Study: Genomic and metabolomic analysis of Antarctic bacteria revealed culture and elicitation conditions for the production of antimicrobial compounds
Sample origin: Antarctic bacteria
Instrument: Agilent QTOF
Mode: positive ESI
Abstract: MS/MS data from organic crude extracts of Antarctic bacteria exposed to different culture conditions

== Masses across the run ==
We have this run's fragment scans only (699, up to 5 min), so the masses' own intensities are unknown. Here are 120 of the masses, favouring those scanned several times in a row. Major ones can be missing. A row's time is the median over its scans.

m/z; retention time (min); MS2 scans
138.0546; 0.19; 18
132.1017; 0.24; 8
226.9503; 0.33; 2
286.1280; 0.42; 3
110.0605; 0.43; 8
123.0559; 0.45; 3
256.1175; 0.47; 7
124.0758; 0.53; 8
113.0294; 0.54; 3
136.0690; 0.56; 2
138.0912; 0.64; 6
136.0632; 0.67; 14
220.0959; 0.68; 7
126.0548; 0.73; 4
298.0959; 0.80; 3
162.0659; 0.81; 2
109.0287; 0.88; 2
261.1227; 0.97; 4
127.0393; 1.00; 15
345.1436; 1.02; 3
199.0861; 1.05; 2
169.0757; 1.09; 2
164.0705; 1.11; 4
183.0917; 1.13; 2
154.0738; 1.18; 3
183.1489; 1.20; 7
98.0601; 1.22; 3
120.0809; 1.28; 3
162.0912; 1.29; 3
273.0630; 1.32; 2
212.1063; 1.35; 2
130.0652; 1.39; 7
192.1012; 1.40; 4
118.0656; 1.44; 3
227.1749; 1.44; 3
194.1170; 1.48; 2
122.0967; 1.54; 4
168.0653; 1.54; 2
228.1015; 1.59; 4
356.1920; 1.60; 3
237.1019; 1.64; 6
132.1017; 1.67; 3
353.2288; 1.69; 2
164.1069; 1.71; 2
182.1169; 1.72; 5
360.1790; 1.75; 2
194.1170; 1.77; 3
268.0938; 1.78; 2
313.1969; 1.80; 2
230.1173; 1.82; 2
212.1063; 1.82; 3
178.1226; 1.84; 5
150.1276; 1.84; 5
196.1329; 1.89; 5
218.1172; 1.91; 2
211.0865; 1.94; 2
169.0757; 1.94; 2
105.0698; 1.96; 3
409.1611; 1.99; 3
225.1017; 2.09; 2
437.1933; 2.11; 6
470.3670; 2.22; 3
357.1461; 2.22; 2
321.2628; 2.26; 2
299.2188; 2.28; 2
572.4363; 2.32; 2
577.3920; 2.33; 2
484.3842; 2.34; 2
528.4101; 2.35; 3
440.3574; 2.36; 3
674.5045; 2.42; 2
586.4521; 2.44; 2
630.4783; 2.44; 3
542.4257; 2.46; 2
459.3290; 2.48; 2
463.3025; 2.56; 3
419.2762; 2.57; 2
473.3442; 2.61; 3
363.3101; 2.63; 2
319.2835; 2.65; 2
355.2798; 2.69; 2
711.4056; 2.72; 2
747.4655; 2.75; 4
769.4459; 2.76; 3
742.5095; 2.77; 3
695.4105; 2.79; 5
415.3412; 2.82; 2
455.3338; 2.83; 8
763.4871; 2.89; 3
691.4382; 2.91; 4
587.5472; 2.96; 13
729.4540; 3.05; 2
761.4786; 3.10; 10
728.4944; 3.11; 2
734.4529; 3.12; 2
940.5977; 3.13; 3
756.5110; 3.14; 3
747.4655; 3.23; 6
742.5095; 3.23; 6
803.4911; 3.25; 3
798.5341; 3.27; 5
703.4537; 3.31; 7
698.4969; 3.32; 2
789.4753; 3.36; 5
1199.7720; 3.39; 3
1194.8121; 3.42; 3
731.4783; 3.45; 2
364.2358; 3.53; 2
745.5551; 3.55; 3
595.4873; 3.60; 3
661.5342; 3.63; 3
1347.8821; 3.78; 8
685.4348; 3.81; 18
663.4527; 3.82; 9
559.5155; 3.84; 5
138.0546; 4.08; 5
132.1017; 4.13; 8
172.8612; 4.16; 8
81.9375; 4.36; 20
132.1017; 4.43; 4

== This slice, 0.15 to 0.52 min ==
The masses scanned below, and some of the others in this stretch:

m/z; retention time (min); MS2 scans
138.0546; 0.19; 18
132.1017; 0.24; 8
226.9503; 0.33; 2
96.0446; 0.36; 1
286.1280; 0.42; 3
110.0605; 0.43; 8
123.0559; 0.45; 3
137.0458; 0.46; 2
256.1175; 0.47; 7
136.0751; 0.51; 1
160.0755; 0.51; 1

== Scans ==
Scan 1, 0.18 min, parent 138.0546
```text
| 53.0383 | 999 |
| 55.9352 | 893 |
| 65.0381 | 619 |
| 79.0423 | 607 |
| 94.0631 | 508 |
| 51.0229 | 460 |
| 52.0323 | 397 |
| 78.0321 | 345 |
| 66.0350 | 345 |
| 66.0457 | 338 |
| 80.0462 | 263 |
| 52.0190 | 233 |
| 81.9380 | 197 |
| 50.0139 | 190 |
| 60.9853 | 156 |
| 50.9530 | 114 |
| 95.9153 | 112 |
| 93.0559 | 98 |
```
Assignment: Composition C7H8NO2+; not identified further.
Peak formulas, by exact mass:
- 51.0229 C4H3+ loss of C3H5NO2
- 52.0190 C3H2N+ loss of C4H6O2
- 53.0383 C4H5+ loss of C3H3NO2
- 65.0381 C5H5+ loss of C2H3NO2
- 66.0350 C4H4N+ loss of C3H4O2
- 78.0321 C5H4N+ loss of C2H4O2

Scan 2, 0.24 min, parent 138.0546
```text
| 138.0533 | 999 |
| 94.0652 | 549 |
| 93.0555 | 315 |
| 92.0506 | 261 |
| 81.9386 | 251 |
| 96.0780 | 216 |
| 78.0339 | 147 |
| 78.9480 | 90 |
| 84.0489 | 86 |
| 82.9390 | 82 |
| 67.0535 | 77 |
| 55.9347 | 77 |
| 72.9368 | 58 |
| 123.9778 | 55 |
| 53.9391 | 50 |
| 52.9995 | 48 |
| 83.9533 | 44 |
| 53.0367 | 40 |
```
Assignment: Composition C7H8NO2+; not identified further.
Peak formulas, by exact mass:
- 67.0535 C5H7+ loss of C2HNO2
- 78.0339 C5H4N+ loss of C2H4O2
- 92.0506 C6H6N+ loss of CH2O2
- 94.0652 C6H8N+ loss of CO2
- 138.0533 C7H8NO2+ precursor

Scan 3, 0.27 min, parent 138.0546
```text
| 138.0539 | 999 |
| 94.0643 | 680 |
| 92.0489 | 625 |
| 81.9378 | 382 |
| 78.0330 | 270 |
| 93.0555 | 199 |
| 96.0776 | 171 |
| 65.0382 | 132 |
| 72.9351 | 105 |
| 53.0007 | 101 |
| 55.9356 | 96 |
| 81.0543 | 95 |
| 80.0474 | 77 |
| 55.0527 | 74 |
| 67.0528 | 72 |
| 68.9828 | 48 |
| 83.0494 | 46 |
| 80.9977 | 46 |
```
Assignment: Composition C7H8NO2+; not identified further.
Peak formulas, by exact mass:
- 53.0007 C3HO+ loss of C4H7NO
- 55.0527 C4H7+ loss of C3HNO2
- 65.0382 C5H5+ loss of C2H3NO2
- 67.0528 C5H7+ loss of C2HNO2
- 78.0330 C5H4N+ loss of C2H4O2
- 80.9977 C4HO2+ loss of C3H7N
- 83.0494 C5H7O+ loss of C2HNO
- 92.0489 C6H6N+ loss of CH2O2
- 94.0643 C6H8N+ loss of CO2
- 138.0539 C7H8NO2+ precursor

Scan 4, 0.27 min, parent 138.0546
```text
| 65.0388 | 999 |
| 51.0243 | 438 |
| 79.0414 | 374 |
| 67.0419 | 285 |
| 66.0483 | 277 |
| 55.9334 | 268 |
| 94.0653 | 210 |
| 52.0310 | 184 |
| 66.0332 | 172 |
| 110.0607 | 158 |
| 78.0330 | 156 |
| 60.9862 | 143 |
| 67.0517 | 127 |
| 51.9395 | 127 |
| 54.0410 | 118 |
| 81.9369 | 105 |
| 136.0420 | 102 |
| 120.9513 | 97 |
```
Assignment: Composition C7H8NO2+; not identified further.
Peak formulas, by exact mass:
- 51.0243 C4H3+ loss of C3H5NO2
- 65.0388 C5H5+ loss of C2H3NO2
- 66.0332 C4H4N+ loss of C3H4O2
- 78.0330 C5H4N+ loss of C2H4O2
- 94.0653 C6H8N+ loss of CO2
- 110.0607 C6H8NO+ loss of CO

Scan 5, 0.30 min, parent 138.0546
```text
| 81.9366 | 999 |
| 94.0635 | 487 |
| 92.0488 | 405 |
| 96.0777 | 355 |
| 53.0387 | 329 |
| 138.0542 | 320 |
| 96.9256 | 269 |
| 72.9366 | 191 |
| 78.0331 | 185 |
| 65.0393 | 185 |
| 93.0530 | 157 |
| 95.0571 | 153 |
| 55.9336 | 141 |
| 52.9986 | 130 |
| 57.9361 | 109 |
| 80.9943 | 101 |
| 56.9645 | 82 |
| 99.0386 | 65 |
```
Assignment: Composition C7H8NO2+; not identified further. Much of the strong signal is not assigned to this ion.

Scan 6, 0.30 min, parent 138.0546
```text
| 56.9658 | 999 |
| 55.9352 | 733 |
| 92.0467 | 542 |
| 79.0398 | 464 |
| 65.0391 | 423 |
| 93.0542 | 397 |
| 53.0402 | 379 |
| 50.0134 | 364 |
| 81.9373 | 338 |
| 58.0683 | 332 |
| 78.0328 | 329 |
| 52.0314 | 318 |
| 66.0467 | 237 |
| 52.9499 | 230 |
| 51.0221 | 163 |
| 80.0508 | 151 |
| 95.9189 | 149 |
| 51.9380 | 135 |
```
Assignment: Composition C7H8NO2+; not identified further. A better scan would help confirm this. Much of the strong signal is not assigned to this ion.

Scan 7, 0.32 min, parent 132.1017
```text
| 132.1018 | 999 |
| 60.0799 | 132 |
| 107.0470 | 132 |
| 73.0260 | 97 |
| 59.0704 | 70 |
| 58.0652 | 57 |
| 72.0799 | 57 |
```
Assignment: Composition C6H14NO2+; not identified further.

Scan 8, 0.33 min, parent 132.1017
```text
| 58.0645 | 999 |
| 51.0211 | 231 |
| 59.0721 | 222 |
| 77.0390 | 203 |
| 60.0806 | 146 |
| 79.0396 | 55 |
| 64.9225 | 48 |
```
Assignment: Composition C6H14NO2+; not identified further.
Peak formulas, by exact mass:
- 58.0645 C3H8N+ loss of C3H6O2
- 60.0806 C3H10N+ loss of C3H4O2
Chance of each structure for C6H13NO2 [M+H]+:
- Beta-alanine betaine, C[N+](C)(C)CCC(=O)[O-]: 0.41
- something else: 0.59

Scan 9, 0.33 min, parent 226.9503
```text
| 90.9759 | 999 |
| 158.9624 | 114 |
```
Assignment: Likely salt cluster ion. A better scan would help confirm this.

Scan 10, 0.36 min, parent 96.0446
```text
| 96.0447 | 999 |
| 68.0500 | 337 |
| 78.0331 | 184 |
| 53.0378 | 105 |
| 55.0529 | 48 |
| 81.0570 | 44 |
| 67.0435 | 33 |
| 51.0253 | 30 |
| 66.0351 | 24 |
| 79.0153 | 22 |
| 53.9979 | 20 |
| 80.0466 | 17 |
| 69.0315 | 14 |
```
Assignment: Likely formula C5H5NO ([M+H]+, ion C5H6NO+).
Peak formulas, by exact mass:
- 53.0378 C4H5+ loss of HNCO
- 53.9979 C2NO+ loss of C3H6
- 66.0351 C4H4N+ loss of CH2O
- 68.0500 C4H6N+ loss of CO
- 78.0331 C5H4N+ loss of H2O
- 96.0447 C5H6NO+ precursor
Chance of each structure for C5H5NO [M+H]+:
- 3-hydroxypyridine, Oc1cccnc1: 0.22
- 4-Pyridinol, O=c1cc[nH]cc1: 0.11
- 2-Pyridone, O=c1cccc[nH]1: 0.05
- something else: 0.62

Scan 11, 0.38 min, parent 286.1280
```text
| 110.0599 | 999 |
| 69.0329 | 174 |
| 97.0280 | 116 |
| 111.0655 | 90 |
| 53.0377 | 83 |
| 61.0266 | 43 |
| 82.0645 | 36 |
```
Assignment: Likely formula C13H19NO6 ([M+H]+, ion C13H20NO6+).
Peak formulas, by exact mass:
- 53.0377 C4H5+
- 61.0266 C2H5O2+
- 69.0329 C4H5O+
- 97.0280 C5H5O2+ loss of C8H15NO4
- 110.0599 C6H8NO+ loss of C7H12O5
Chance of each structure for C13H19NO6 [M+H]+:
- COC1C(CO)OC(Oc2ccc(N)cc2)C(O)C1O: 0.05
- 2-(4-aminophenoxy)-6-(methoxymethyl)oxane-3,4,5-triol, COCC1OC(Oc2ccc(N)cc2)C(O)C(O)C1O: 0.04
- COC1C(O)C(CO)OC(Oc2ccc(N)cc2)C1O: 0.04
- something else: 0.87

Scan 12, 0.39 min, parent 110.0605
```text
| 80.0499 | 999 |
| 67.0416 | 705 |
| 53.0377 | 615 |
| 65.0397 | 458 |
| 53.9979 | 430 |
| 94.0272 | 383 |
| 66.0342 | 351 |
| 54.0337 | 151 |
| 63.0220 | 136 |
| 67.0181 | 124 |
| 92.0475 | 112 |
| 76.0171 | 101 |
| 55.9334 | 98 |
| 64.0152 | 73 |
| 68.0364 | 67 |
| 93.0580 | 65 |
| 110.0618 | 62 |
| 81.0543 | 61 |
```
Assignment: Likely formula C6H7NO ([M+H]+, ion C6H8NO+).
Peak formulas, by exact mass:
- 53.0377 C4H5+ loss of C2H3NO
- 53.9979 C2NO+ loss of C4H8
- 54.0337 C3H4N+ loss of C3H4O
- 63.0220 C5H3+ loss of CH5NO
- 65.0397 C5H5+ loss of CH3NO
- 66.0342 C4H4N+ loss of C2H4O
- 67.0181 C4H3O+ loss of C2H5N
- 80.0499 C5H6N+ loss of CH2O
- 94.0272 C5H4NO+ loss of CH4
Chance of each structure for C6H7NO [M+H]+:
- 6-Methyl-3-hydroxypyridine, Cc1ccc(O)cn1: 0.35
- something else: 0.65

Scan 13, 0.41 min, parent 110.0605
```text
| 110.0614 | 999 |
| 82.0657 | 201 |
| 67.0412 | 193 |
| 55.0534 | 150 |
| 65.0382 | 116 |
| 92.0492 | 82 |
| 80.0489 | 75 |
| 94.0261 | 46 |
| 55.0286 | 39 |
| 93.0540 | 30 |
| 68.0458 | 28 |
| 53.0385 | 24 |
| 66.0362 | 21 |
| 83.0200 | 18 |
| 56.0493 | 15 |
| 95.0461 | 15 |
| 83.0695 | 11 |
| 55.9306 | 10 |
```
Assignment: Formula C6H7NO, ion [M+H]+. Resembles 6-Methyl-3-hydroxypyridine (Oc1ccc(C)nc1) but not peak for peak; possibly an isomer.
Peak formulas, by exact mass:
- 53.0385 C4H5+ loss of C2H3NO
- 55.0534 C4H7+ loss of C2HNO
- 65.0382 C5H5+ loss of CH3NO
- 80.0489 C5H6N+ loss of CH2O
- 82.0657 C5H8N+ loss of CO
- 92.0492 C6H6N+ loss of H2O

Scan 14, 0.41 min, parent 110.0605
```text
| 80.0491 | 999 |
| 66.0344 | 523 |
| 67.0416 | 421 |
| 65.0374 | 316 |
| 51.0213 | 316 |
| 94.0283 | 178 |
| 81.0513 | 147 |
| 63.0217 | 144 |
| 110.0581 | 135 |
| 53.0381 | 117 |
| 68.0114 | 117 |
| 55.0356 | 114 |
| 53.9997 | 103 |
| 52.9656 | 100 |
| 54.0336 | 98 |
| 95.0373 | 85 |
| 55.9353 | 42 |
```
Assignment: Composition C6H8NO+; not identified further. A better scan would help confirm this.
Peak formulas, by exact mass:
- 51.0213 C4H3+ loss of C2H5NO
- 53.0381 C4H5+ loss of C2H3NO
- 54.0336 C3H4N+ loss of C3H4O
- 63.0217 C5H3+ loss of CH5NO
- 65.0374 C5H5+ loss of CH3NO
- 66.0344 C4H4N+ loss of C2H4O
- 68.0114 C3H2NO+ loss of C3H6
- 80.0491 C5H6N+ loss of CH2O
- 94.0283 C5H4NO+ loss of CH4
- 110.0581 C6H8NO+ precursor

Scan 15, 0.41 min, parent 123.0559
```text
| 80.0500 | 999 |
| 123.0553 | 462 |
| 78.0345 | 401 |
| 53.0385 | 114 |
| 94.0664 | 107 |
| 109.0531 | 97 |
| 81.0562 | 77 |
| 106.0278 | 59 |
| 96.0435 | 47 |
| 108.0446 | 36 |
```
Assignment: Level 2: Nicotinamide | C6H6N2O | [M+H]+ | n1cccc(C(N)=O)c1.
Peak formulas, by exact mass:
- 53.0385 C4H5+ loss of C2H2N2O
- 78.0345 C5H4N+ loss of CH3NO
- 80.0500 C5H6N+ loss of HNCO
- 96.0435 C5H6NO+ loss of HCN
- 106.0278 C6H4NO+ loss of NH3
- 123.0553 C6H7N2O+ precursor

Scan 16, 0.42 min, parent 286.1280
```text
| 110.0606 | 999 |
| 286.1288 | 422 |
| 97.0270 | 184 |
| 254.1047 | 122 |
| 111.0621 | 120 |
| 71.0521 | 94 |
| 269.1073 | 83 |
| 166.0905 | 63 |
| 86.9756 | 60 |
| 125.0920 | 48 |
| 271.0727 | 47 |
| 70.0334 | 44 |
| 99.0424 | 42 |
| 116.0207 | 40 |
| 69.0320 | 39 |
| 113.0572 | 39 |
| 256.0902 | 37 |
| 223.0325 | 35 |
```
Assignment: Candidate ion formulas, none certain: C13H21ClN3O2+ 0.18.

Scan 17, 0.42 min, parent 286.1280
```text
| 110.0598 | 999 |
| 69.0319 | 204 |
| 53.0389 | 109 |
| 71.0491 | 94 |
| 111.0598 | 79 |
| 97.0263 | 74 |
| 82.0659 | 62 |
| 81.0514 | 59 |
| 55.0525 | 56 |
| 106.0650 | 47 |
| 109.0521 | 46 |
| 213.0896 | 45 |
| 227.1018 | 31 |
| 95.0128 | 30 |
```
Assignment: Likely formula C13H19NO6 ([M+H]+, ion C13H20NO6+). A better scan would help confirm this.
Peak formulas, by exact mass:
- 53.0389 C4H5+
- 55.0525 C4H7+
- 69.0319 C4H5O+
- 71.0491 C4H7O+
- 82.0659 C5H8N+
- 106.0650 C7H8N+ loss of C6H12O6
- 110.0598 C6H8NO+ loss of C7H12O5
Chance of each structure for C13H19NO6 [M+H]+:
- COC1C(CO)OC(Oc2ccc(N)cc2)C(O)C1O: 0.04
- 2-(4-aminophenoxy)-6-(methoxymethyl)oxane-3,4,5-triol, COCC1OC(Oc2ccc(N)cc2)C(O)C(O)C1O: 0.04
- COC1C(O)C(CO)OC(Oc2ccc(N)cc2)C1O: 0.03
- something else: 0.89

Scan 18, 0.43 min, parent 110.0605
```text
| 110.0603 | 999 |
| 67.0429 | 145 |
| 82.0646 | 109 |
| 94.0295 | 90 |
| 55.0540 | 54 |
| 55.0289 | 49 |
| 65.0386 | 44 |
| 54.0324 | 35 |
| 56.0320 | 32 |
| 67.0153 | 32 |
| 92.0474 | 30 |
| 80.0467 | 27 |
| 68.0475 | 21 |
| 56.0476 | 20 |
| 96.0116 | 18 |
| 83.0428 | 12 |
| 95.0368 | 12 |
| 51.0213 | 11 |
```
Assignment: Likely formula C6H7NO ([M+H]+, ion C6H8NO+). Class: Pyridines and derivatives.
Peak formulas, by exact mass:
- 51.0213 C4H3+ loss of C2H5NO
- 54.0324 C3H4N+ loss of C3H4O
- 55.0540 C4H7+ loss of C2HNO
- 65.0386 C5H5+ loss of CH3NO
- 82.0646 C5H8N+ loss of CO
- 94.0295 C5H4NO+ loss of CH4
- 110.0603 C6H8NO+ precursor
Chance of each structure for C6H7NO [M+H]+:
- 6-Methyl-3-hydroxypyridine, Cc1ccc(O)cn1: 0.35
- 3-Hydroxy-2-methylpyridine, Cc1ncccc1O: 0.05
- something else: 0.60

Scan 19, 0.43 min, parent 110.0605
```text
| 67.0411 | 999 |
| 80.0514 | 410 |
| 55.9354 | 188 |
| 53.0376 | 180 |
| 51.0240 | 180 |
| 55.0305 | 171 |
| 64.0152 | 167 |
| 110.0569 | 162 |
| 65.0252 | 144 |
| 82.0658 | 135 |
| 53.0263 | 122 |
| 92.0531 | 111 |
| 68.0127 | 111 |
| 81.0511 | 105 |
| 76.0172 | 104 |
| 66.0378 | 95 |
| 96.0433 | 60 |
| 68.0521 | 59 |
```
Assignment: Likely formula C6H7NO ([M+H]+, ion C6H8NO+).
Peak formulas, by exact mass:
- 51.0240 C4H3+ loss of C2H5NO
- 53.0376 C4H5+ loss of C2H3NO
- 68.0127 C3H2NO+ loss of C3H6
- 82.0658 C5H8N+ loss of CO
- 96.0433 C5H6NO+ loss of CH2
Chance of each structure for C6H7NO [M+H]+:
- Cn1cccc1C=O: 0.20
- 5-Methyl-1H-pyrrole-2-carbaldehyde, Cc1ccc(C=O)[nH]1: 0.11
- 4-methyl-1H-pyrrole-2-carbaldehyde, Cc1c[nH]c(C=O)c1: 0.10
- 4-methyl-1H-pyrrole-3-carbaldehyde, Cc1c[nH]cc1C=O: 0.07
- something else: 0.52

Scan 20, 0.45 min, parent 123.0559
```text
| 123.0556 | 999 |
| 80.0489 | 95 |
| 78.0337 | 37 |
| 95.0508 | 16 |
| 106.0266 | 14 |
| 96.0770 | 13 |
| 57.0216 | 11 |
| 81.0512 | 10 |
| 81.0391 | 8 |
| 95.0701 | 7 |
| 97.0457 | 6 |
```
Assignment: [M+H]+ of C6H6N2O, probably Nicotinamide, NC(=O)c1cccnc1. A better scan would help confirm this.
Peak formulas, by exact mass:
- 78.0337 C5H4N+ loss of CH3NO
- 80.0489 C5H6N+ loss of HNCO
- 123.0556 C6H7N2O+ precursor
Chance of each structure for C6H6N2O [M+H]+:
- Nicotinamide, NC(=O)c1cccnc1: 0.85
- something else: 0.15

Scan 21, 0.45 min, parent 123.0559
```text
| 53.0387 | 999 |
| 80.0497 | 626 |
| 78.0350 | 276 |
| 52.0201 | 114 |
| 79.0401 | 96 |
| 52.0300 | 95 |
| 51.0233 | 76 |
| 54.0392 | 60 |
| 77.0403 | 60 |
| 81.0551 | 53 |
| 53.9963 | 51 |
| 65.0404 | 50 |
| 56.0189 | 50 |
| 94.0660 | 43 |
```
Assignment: C6H6N2O, [M+H]+: Nicotinamide or an isomer (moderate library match). NC(=O)c1cccnc1.
Peak formulas, by exact mass:
- 51.0233 C4H3+ loss of C2H4N2O
- 53.0387 C4H5+ loss of C2H2N2O
- 78.0350 C5H4N+ loss of CH3NO
- 80.0497 C5H6N+ loss of HNCO

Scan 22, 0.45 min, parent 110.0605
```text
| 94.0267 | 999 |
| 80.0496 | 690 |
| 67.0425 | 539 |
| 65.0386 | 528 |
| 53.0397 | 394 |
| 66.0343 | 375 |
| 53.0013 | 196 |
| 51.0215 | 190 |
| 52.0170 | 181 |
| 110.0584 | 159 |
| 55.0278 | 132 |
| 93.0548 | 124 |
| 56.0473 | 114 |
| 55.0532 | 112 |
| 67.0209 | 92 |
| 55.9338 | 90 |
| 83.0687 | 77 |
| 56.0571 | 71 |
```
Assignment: Likely formula C6H7NO ([M+H]+, ion C6H8NO+).
Peak formulas, by exact mass:
- 51.0215 C4H3+ loss of C2H5NO
- 52.0170 C3H2N+ loss of C3H6O
- 53.0013 C3HO+ loss of C3H7N
- 53.0397 C4H5+ loss of C2H3NO
- 55.0532 C4H7+ loss of C2HNO
- 65.0386 C5H5+ loss of CH3NO
- 66.0343 C4H4N+ loss of C2H4O
- 80.0496 C5H6N+ loss of CH2O
- 110.0584 C6H8NO+ precursor
Chance of each structure for C6H7NO [M+H]+:
- 6-Methyl-3-hydroxypyridine, Cc1ccc(O)cn1: 0.35
- something else: 0.65

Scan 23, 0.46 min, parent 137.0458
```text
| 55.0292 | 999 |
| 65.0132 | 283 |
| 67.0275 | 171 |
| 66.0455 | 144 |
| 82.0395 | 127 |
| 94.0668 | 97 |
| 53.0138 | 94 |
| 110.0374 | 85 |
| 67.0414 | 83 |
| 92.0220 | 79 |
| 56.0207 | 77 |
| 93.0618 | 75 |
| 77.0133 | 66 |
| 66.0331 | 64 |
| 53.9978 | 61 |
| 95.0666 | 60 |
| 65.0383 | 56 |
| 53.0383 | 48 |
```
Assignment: [M+H]+ of C5H4N4O. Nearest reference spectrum Hypoxanthine, Oc1ncnc2[nH]cnc12; the fit is partial, so an isomer is as likely.
Peak formulas, by exact mass:
- 53.0138 C2HN2+ loss of C3H4N2O
- 55.0292 C2H3N2+ loss of C3H2N2O
- 65.0132 C3HN2+ loss of C2H4N2O
- 67.0275 C3H3N2+ loss of C2H2N2O
- 77.0133 C4HN2+ loss of CH4N2O
- 82.0395 C3H4N3+ loss of C2HNO

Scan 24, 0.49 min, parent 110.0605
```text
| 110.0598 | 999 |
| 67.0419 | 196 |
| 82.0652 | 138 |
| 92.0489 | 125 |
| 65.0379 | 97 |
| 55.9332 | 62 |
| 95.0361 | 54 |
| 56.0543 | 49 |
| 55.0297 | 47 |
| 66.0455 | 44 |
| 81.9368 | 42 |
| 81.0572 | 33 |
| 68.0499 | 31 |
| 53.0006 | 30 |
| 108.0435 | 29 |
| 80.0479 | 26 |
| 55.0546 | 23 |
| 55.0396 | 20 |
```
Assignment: Likely formula C6H7NO ([M+H]+, ion C6H8NO+).
Peak formulas, by exact mass:
- 53.0006 C3HO+ loss of C3H7N
- 55.0546 C4H7+ loss of C2HNO
- 65.0379 C5H5+ loss of CH3NO
- 68.0499 C4H6N+ loss of C2H2O
- 80.0479 C5H6N+ loss of CH2O
- 82.0652 C5H8N+ loss of CO
- 92.0489 C6H6N+ loss of H2O
- 110.0598 C6H8NO+ precursor

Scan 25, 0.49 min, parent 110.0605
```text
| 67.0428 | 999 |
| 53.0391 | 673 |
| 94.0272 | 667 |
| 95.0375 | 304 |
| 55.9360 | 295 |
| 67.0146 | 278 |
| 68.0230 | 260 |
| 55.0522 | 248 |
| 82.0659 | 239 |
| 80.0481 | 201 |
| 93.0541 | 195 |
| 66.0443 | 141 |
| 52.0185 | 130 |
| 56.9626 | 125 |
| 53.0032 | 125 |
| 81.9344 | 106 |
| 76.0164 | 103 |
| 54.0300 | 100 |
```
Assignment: Likely formula C6H7NO ([M+H]+, ion C6H8NO+).
Peak formulas, by exact mass:
- 52.0185 C3H2N+ loss of C3H6O
- 53.0032 C3HO+ loss of C3H7N
- 53.0391 C4H5+ loss of C2H3NO
- 80.0481 C5H6N+ loss of CH2O
- 82.0659 C5H8N+ loss of CO
- 94.0272 C5H4NO+ loss of CH4
Chance of each structure for C6H7NO [M+H]+:
- 6-Methyl-3-hydroxypyridine, Cc1ccc(O)cn1: 0.18
- 1-Methyl-2-pyridone, Cn1ccccc1=O: 0.09
- something else: 0.73

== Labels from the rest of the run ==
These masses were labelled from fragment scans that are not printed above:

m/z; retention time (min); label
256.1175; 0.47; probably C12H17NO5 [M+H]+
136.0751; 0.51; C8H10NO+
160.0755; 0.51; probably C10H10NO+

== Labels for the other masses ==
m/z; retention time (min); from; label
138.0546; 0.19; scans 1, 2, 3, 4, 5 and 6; C7H8NO2+
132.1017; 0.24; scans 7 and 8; probably C6H14NO2+
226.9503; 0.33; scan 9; probably a salt cluster ion
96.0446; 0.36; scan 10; probably C5H5NO [M+H]+
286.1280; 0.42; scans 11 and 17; probably C13H19NO6 [M+H]+
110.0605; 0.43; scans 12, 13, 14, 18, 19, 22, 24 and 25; tentatively 6-Methyl-3-hydroxypyridine or an isomer, C6H7NO [M+H]+
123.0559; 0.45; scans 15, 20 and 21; putatively Nicotinamide, C6H6N2O [M+H]+
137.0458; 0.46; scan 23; tentatively Hypoxanthine or an isomer, C5H4N4O [M+H]+